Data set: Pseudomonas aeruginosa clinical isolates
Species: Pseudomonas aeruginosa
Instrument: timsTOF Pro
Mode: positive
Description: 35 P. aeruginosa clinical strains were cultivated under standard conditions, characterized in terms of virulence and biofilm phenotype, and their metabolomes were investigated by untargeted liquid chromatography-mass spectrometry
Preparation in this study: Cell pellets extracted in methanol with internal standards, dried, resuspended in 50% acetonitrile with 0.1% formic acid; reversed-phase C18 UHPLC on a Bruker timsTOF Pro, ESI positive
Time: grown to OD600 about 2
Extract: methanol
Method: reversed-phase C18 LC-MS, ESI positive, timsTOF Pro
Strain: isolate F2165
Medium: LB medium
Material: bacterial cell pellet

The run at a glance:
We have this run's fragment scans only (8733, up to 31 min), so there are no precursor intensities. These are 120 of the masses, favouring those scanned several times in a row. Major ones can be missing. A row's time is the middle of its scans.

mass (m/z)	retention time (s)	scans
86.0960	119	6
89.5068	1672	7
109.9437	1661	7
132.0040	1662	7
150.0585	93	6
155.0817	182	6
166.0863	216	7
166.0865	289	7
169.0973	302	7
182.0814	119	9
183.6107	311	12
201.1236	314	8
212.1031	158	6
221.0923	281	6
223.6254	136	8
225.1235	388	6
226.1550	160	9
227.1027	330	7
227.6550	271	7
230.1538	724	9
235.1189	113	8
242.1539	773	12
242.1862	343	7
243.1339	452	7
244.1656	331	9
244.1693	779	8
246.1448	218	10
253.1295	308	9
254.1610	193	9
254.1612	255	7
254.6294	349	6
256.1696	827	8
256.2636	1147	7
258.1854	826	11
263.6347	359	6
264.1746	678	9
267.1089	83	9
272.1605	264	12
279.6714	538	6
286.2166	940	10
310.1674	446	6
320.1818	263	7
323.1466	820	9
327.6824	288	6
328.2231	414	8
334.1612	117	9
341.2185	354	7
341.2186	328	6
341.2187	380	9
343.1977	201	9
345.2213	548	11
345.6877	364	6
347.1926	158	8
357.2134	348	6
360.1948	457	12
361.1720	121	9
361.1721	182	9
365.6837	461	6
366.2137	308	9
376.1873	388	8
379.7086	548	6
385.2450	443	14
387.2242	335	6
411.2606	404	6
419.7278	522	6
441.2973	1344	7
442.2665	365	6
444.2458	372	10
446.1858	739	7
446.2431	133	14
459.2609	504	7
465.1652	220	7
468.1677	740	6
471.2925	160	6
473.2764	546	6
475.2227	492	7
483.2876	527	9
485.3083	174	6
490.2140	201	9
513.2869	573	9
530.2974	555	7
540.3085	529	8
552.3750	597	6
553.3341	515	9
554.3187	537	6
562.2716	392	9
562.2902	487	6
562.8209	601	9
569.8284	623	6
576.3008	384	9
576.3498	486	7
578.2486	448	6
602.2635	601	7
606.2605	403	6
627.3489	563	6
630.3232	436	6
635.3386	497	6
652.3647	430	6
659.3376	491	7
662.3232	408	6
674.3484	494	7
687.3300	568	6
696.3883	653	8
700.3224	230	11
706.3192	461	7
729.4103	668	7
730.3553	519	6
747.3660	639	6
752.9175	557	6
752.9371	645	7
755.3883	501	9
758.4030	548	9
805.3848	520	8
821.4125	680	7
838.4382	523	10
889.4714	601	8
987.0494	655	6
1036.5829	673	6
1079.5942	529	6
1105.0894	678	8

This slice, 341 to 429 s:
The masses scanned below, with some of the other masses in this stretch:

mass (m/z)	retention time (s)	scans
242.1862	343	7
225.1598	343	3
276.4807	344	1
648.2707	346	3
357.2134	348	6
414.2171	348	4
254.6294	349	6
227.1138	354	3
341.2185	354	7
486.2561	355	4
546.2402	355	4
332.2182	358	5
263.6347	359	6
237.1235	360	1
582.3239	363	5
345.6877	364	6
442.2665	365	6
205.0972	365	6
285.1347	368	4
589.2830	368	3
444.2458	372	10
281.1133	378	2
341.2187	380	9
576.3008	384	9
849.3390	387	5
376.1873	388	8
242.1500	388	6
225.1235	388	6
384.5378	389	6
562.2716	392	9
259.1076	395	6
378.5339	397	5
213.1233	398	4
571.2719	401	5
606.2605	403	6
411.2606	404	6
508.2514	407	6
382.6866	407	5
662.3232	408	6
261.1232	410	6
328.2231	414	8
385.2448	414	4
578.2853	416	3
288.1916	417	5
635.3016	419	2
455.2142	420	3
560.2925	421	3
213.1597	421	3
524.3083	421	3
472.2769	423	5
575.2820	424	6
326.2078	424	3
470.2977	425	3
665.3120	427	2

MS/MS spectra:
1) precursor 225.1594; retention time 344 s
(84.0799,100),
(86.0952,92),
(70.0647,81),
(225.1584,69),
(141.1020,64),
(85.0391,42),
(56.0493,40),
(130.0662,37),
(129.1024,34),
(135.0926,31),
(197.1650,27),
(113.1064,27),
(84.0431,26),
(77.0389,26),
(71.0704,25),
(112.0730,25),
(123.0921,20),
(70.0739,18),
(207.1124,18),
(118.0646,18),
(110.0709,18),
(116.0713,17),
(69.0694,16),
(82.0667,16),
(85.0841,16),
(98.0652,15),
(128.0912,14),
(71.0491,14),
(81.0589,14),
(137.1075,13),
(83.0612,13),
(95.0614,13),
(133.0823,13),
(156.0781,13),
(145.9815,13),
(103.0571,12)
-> Mass differences fit CO to 197.1650. By mass alone: 129.1024 C6H13N2O+, 85.0391 C3H5N2O+, 77.0389 C6H5+, 70.0647 C4H8N+, 56.0493 C3H6N+. Often a marker: 70.0647 (proline immonium); isomers are possible.

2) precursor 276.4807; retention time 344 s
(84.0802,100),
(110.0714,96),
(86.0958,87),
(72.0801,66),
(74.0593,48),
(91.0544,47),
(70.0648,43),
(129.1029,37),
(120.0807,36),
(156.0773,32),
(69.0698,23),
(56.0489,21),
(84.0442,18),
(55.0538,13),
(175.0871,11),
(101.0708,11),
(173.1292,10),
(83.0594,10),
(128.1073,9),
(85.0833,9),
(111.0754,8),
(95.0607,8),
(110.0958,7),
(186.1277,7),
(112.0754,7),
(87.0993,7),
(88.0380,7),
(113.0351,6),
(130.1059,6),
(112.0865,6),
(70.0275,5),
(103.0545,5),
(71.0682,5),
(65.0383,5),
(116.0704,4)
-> By mass alone: 70.0648 C4H8N+, 69.0698 C5H9+, 56.0489 C3H6N+, 55.0538 C4H7+. Often a marker: 70.0648 (proline immonium); isomers are possible.

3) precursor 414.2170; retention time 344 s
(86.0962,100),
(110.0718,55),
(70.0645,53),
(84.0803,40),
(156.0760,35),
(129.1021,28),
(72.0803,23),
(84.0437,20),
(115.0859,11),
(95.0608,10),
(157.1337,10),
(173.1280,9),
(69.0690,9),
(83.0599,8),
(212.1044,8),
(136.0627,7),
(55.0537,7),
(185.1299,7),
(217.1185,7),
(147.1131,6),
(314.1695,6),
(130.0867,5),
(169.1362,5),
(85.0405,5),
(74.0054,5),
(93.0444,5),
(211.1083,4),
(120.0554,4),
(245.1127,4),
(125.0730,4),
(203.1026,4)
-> By mass alone: 95.0608 C5H7N2+, 86.0962 C5H12N+, 84.0803 C5H10N+, 72.0803 C4H10N+, 70.0645 C4H8N+. Often a marker: 86.0962 (leucine or isoleucine immonium), 84.0803 (lysine or pipecolate immonium), 70.0645 (proline immonium); isomers are possible. Formula candidates: C18H32N5O4S+, score 0.12.

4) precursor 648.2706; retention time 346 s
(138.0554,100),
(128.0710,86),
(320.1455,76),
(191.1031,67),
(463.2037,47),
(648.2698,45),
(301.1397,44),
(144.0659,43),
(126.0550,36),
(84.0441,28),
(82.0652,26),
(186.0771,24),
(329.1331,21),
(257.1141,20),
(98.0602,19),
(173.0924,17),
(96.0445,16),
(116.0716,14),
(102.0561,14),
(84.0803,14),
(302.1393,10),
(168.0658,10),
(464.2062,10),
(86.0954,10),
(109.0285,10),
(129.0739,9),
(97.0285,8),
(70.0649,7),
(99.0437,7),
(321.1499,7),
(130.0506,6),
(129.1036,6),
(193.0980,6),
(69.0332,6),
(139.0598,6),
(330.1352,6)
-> Fragments: 320.1455 C12H22N3O7+, 138.0554 C7H8NO2+, 128.0710 C6H10NO2+. Likely formula C26H41N5O14 ([M+H]+, ion C26H42N5O14+).
Chance of each structure:
CC(=O)NC1C2OCC(O2)C(O)C1OC(C)C(=O)NC(C)C(=O)NC(CCC(=O)NC(CCCC(N)C(=O)O)C(=O)O)C(=O)O as [M+H]+, p=21%
CC(=O)NC1C(O)OC(CO)C(O)C1OC(C)C(=O)NC(C)C(=O)NC(CCC(=O)NC(CCCC(N)C(=O)O)C(=O)O)C(=O)O as [M+H-H2O]+, p=13%
not listed, p=66%

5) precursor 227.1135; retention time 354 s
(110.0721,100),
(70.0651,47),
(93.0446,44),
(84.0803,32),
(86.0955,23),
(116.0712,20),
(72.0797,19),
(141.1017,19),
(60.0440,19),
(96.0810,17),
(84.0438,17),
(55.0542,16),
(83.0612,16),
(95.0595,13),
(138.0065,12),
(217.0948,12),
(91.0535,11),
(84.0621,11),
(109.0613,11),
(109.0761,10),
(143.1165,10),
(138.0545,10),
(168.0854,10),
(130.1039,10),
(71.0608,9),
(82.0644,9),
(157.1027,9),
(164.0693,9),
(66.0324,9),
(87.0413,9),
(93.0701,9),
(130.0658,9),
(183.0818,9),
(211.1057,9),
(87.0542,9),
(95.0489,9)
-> Fragment formulas: 110.0721 C5H8N3+, 70.0651 C4H8N+. Tentative composition C9H15N4O3+. Possibly formed in the source.

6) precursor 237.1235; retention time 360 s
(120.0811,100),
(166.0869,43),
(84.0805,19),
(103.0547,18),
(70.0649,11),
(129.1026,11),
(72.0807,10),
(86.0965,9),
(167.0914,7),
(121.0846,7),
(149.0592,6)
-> Peaks explained: 166.0869 C9H12NO2+, 129.1026 C6H13N2O+, 120.0811 C8H10N+, 103.0547 C8H7+, 84.0805 C5H10N+, 70.0649 C4H8N+. Tentatively Ala-phe, CC(N)C(=O)NC(Cc1ccccc1)C(=O)O or a related isomer (C12H16N2O3, [M+H]+). Likely class: Carboxylic acids and derivatives.
Chance of each structure for C12H16N2O3 [M+H]+:
Ala-phe, CC(N)C(=O)NC(Cc1ccccc1)C(=O)O, p=27%
beta-Ala-Phe, NCCC(=O)NC(Cc1ccccc1)C(=O)O, p=4%
not listed, p=69%

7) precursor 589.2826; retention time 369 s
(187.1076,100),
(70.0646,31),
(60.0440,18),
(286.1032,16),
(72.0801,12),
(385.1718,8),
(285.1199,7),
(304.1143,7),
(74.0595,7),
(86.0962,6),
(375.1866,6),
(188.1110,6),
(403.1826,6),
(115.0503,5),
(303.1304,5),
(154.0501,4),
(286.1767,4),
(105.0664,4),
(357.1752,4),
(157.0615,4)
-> Fragment formulas: 286.1032 C11H16N3O6+, 187.1076 C8H15N2O3+, 70.0646 C4H8N+, 60.0440 C2H6NO+. Likely formula C24H40N6O11 ([M+H]+, ion C24H41N6O11+).

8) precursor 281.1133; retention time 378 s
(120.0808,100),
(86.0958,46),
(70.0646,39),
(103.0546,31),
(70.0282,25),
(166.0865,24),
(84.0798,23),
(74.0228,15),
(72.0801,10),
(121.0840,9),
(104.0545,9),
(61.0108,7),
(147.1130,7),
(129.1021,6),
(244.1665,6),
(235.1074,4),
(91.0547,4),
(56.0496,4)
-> Fragment formulas: 120.0808 C8H10N+, 86.0958 C5H12N+. Likely formula C13H16N2O5 ([M+H]+, ion C13H17N2O5+).
Chance of each structure for C13H16N2O5 [M+H]+:
beta-aspartyl-phenylalanine, NC(CC(=O)NC(Cc1ccccc1)C(=O)O)C(=O)O, p=9%
Asp-Phe, NC(CC(=O)O)C(=O)NC(Cc1ccccc1)C(=O)O, p=8%
not listed, p=83%

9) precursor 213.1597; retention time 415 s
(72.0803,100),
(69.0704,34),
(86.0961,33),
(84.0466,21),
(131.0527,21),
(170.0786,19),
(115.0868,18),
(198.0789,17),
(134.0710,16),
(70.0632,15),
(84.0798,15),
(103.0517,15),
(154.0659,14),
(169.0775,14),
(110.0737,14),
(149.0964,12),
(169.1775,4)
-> Assigned product ions: 72.0803 C4H10N+, 69.0704 C5H9+. Ion formula C11H21N2O2+; adduct and structure open. Likely class: Carboxylic acids and derivatives.

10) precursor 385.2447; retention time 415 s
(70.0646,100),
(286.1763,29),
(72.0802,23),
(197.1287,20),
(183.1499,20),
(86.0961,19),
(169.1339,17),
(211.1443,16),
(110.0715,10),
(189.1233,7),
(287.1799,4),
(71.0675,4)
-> Fragments: 286.1763 C13H24N3O4+, 70.0646 C4H8N+. Likely formula C18H32N4O5 ([M+H]+, ion C18H33N4O5+). Likely class: Polypeptides.
Chance of each structure for C18H32N4O5 [M+H]+:
CC(C)CC(NC(=O)C1CCCN1C(=O)C(N)C(C)C)C(=O)NCC(=O)O (in silico), p=14%
CCC(C)C(NC(=O)C1CCCN1C(=O)C(N)C(C)C)C(=O)NCC(=O)O (in silico), p=5%
not listed, p=81%

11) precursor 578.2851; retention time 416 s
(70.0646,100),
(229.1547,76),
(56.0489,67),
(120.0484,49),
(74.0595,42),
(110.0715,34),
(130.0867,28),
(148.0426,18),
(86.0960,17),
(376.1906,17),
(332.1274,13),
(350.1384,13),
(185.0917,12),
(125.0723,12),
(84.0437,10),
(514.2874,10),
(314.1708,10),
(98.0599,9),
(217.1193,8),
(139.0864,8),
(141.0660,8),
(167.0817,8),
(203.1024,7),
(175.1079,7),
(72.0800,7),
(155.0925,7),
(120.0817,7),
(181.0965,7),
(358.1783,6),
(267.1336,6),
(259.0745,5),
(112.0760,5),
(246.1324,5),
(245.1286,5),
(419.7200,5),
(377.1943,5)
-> Peaks explained: 229.1547 C11H21N2O3+, 120.0484 C4H10NOS+, 70.0646 C4H8N+, 56.0489 C3H6N+. Likely formula C24H43N5O9S ([M+H]+, ion C24H44N5O9S+). Likely class: Polypeptides.

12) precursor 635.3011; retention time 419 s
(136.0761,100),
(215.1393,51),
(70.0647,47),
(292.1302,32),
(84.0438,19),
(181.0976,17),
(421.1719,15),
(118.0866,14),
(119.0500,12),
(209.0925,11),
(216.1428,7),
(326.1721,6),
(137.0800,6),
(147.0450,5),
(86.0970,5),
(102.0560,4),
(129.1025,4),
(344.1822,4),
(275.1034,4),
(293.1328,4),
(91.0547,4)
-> Fragments: 292.1302 C14H18N3O4+, 215.1393 C10H19N2O3+, 136.0761 C8H10NO+, 70.0647 C4H8N+. Likely formula C29H42N6O10 ([M+H]+, ion C29H43N6O10+).
Chance of each structure for C29H42N6O10 [M+H]+:
CC(C)C(NC(=O)C1CCCN1C(=O)C(CCC(=O)O)NC(=O)C(CCC(N)=O)NC(=O)C(N)Cc1ccc(O)cc1)C(=O)O (in silico), p=23%
not listed, p=77%

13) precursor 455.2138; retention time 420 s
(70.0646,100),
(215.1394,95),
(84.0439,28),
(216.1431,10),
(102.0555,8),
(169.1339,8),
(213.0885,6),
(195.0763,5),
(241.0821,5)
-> Fragment formulas: 215.1394 C10H19N2O3+, 195.0763 C9H11N2O3+, 169.1339 C9H17N2O+, 102.0555 C4H8NO2+, 84.0439 C4H6NO+, 70.0646 C4H8N+. Ion formula C20H31N4O8+; adduct and structure open.

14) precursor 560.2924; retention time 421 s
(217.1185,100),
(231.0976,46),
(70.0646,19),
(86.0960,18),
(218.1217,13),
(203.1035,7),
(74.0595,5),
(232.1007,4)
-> Assigned product ions: 231.0976 C9H15N2O5+, 217.1185 C9H17N2O4+, 203.1035 C8H15N2O4+, 86.0960 C5H12N+, 74.0595 C3H8NO+, 70.0646 C4H8N+. Likely formula C24H41N5O10 ([M+H]+, ion C24H42N5O10+). Likely class: Polypeptides.
Chance of each structure for C24H41N5O10 [M+H]+:
CCC(C)C(NC(=O)C(CCC(=O)O)NC(=O)C(N)C(C)O)C(=O)N1CCCC1C(=O)NC(C(=O)O)C(C)O (in silico), p=12%
CC(C)CC(NC(=O)C(CCC(=O)O)NC(=O)C(N)C(C)O)C(=O)N1CCCC1C(=O)NC(C(=O)O)C(C)O (in silico), p=7%
not listed, p=81%

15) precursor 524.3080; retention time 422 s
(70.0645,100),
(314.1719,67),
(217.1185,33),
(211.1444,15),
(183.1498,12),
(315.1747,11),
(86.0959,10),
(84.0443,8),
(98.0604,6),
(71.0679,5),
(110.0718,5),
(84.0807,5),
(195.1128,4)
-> Assigned ions: 314.1719 C14H24N3O5+, 217.1185 C9H17N2O4+, 211.1444 C11H19N2O2+, 70.0645 C4H8N+. Likely formula C25H41N5O7 ([M+H]+, ion C25H42N5O7+). Likely class: Polypeptides.
Chance of each structure for C25H41N5O7 [M+H]+:
CCC(C)C(NC(=O)C1CCCN1)C(=O)N1CCCC1C(=O)N1CCCC1C(=O)NC(C(=O)O)C(C)O (in silico), p=13%
not listed, p=87%

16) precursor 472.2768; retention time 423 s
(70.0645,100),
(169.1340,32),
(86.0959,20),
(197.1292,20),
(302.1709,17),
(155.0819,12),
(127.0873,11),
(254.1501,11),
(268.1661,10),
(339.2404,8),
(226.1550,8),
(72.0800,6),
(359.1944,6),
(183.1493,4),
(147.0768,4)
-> Peaks explained: 197.1292 C10H17N2O2+, 169.1340 C9H17N2O+, 86.0959 C5H12N+, 70.0645 C4H8N+. Likely formula C21H37N5O7 ([M+H]+, ion C21H38N5O7+).
Chance of each structure for C21H37N5O7 [M+H]+:
CCC(C)C(N)C(=O)NCC(=O)N1CCCC1C(=O)NC(C(=O)NC(CO)C(=O)O)C(C)C (in silico), p=7%
CC(C)CC(N)C(=O)NCC(=O)N1CCCC1C(=O)NC(C(=O)NC(CO)C(=O)O)C(C)C (in silico), p=4%
not listed, p=89%

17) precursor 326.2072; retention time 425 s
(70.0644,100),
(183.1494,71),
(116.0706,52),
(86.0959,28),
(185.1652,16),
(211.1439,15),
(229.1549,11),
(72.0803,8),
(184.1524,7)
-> Assigned product ions: 211.1439 C11H19N2O2+, 185.1652 C10H21N2O+, 183.1494 C10H19N2O+, 116.0706 C5H10NO2+, 86.0959 C5H12N+, 70.0644 C4H8N+. Likely formula C16H27N3O4 ([M+H]+, ion C16H28N3O4+).
Chance of each structure for C16H27N3O4 [M+H]+:
Pro-Leu-Pro, CC(C)CC(NC(=O)C1CCCN1)C(=O)N1CCCC1C(=O)O, p=21%
Pro-Ile-Pro, CCC(C)C(NC(=O)C1CCCN1)C(=O)N1CCCC1C(=O)O, p=18%
not listed, p=61%

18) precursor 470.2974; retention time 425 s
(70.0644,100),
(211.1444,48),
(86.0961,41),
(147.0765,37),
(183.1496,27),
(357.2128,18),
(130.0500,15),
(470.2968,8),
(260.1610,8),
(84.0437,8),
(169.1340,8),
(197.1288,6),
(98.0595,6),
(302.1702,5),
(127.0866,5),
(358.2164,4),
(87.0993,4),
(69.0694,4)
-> Fragment formulas: 211.1444 C11H19N2O2+, 70.0644 C4H8N+. Likely formula C22H39N5O6 ([M+H]+, ion C22H40N5O6+). Likely class: Polypeptides.

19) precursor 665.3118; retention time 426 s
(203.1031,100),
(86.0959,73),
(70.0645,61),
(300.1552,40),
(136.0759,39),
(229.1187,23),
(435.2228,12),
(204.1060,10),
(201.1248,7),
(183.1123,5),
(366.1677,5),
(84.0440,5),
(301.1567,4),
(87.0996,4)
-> Peaks explained: 203.1031 C8H15N2O4+, 86.0959 C5H12N+. Likely formula C30H44N6O11 ([M+H]+, ion C30H45N6O11+). Likely class: Polypeptides.
Chance of each structure for C30H44N6O11 [M+H]+:
CC(C)CC(N)C(=O)NC(CC(=O)O)C(=O)NC(C)C(=O)NC(Cc1ccc(O)cc1)C(=O)N1CCCC1C(=O)NC(CO)C(=O)O (in silico), p=14%
not listed, p=86%

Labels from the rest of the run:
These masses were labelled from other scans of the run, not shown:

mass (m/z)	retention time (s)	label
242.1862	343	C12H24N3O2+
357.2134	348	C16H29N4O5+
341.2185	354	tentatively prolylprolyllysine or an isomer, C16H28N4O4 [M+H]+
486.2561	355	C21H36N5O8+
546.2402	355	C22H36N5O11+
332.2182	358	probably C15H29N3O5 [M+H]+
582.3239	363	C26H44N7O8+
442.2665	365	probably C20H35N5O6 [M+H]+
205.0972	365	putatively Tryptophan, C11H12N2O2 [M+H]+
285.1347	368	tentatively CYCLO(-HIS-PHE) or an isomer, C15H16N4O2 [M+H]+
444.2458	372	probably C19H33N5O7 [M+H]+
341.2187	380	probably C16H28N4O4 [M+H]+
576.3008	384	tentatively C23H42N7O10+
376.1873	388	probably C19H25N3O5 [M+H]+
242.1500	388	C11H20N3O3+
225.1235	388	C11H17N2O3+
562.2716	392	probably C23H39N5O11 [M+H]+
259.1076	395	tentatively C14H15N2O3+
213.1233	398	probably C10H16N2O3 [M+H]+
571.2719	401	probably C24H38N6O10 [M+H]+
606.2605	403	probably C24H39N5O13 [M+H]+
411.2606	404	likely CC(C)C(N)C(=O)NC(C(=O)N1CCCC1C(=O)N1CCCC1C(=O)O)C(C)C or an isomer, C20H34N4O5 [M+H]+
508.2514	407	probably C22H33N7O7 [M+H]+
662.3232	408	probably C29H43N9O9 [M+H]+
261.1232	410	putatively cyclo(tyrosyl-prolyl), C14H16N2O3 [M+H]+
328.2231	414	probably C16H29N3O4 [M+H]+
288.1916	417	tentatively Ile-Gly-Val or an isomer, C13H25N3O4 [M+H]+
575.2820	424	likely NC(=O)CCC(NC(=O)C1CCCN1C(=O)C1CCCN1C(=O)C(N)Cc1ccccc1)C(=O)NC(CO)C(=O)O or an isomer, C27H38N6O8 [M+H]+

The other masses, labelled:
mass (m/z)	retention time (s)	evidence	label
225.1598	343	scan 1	unassigned
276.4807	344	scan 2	unassigned
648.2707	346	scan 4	probably C26H41N5O14 [M+H]+
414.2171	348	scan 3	unassigned
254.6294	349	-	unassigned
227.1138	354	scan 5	tentatively C9H15N4O3+
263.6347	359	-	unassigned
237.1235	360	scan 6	tentatively Ala-phe or an isomer, C12H16N2O3 [M+H]+
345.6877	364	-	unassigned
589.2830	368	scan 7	probably C24H40N6O11 [M+H]+
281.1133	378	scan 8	probably C13H16N2O5 [M+H]+
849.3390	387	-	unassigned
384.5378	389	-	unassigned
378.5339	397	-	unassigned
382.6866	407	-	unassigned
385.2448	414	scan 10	probably C18H32N4O5 [M+H]+
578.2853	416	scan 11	probably C24H43N5O9S [M+H]+
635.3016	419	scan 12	probably C29H42N6O10 [M+H]+
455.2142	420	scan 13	C20H31N4O8+
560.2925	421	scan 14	probably C24H41N5O10 [M+H]+
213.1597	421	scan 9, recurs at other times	C11H21N2O2+ (perhaps background, or a peak's tail)
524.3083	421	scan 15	probably C25H41N5O7 [M+H]+
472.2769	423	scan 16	probably C21H37N5O7 [M+H]+
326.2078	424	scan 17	probably C16H27N3O4 [M+H]+
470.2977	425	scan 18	probably C22H39N5O6 [M+H]+
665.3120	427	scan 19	probably C30H44N6O11 [M+H]+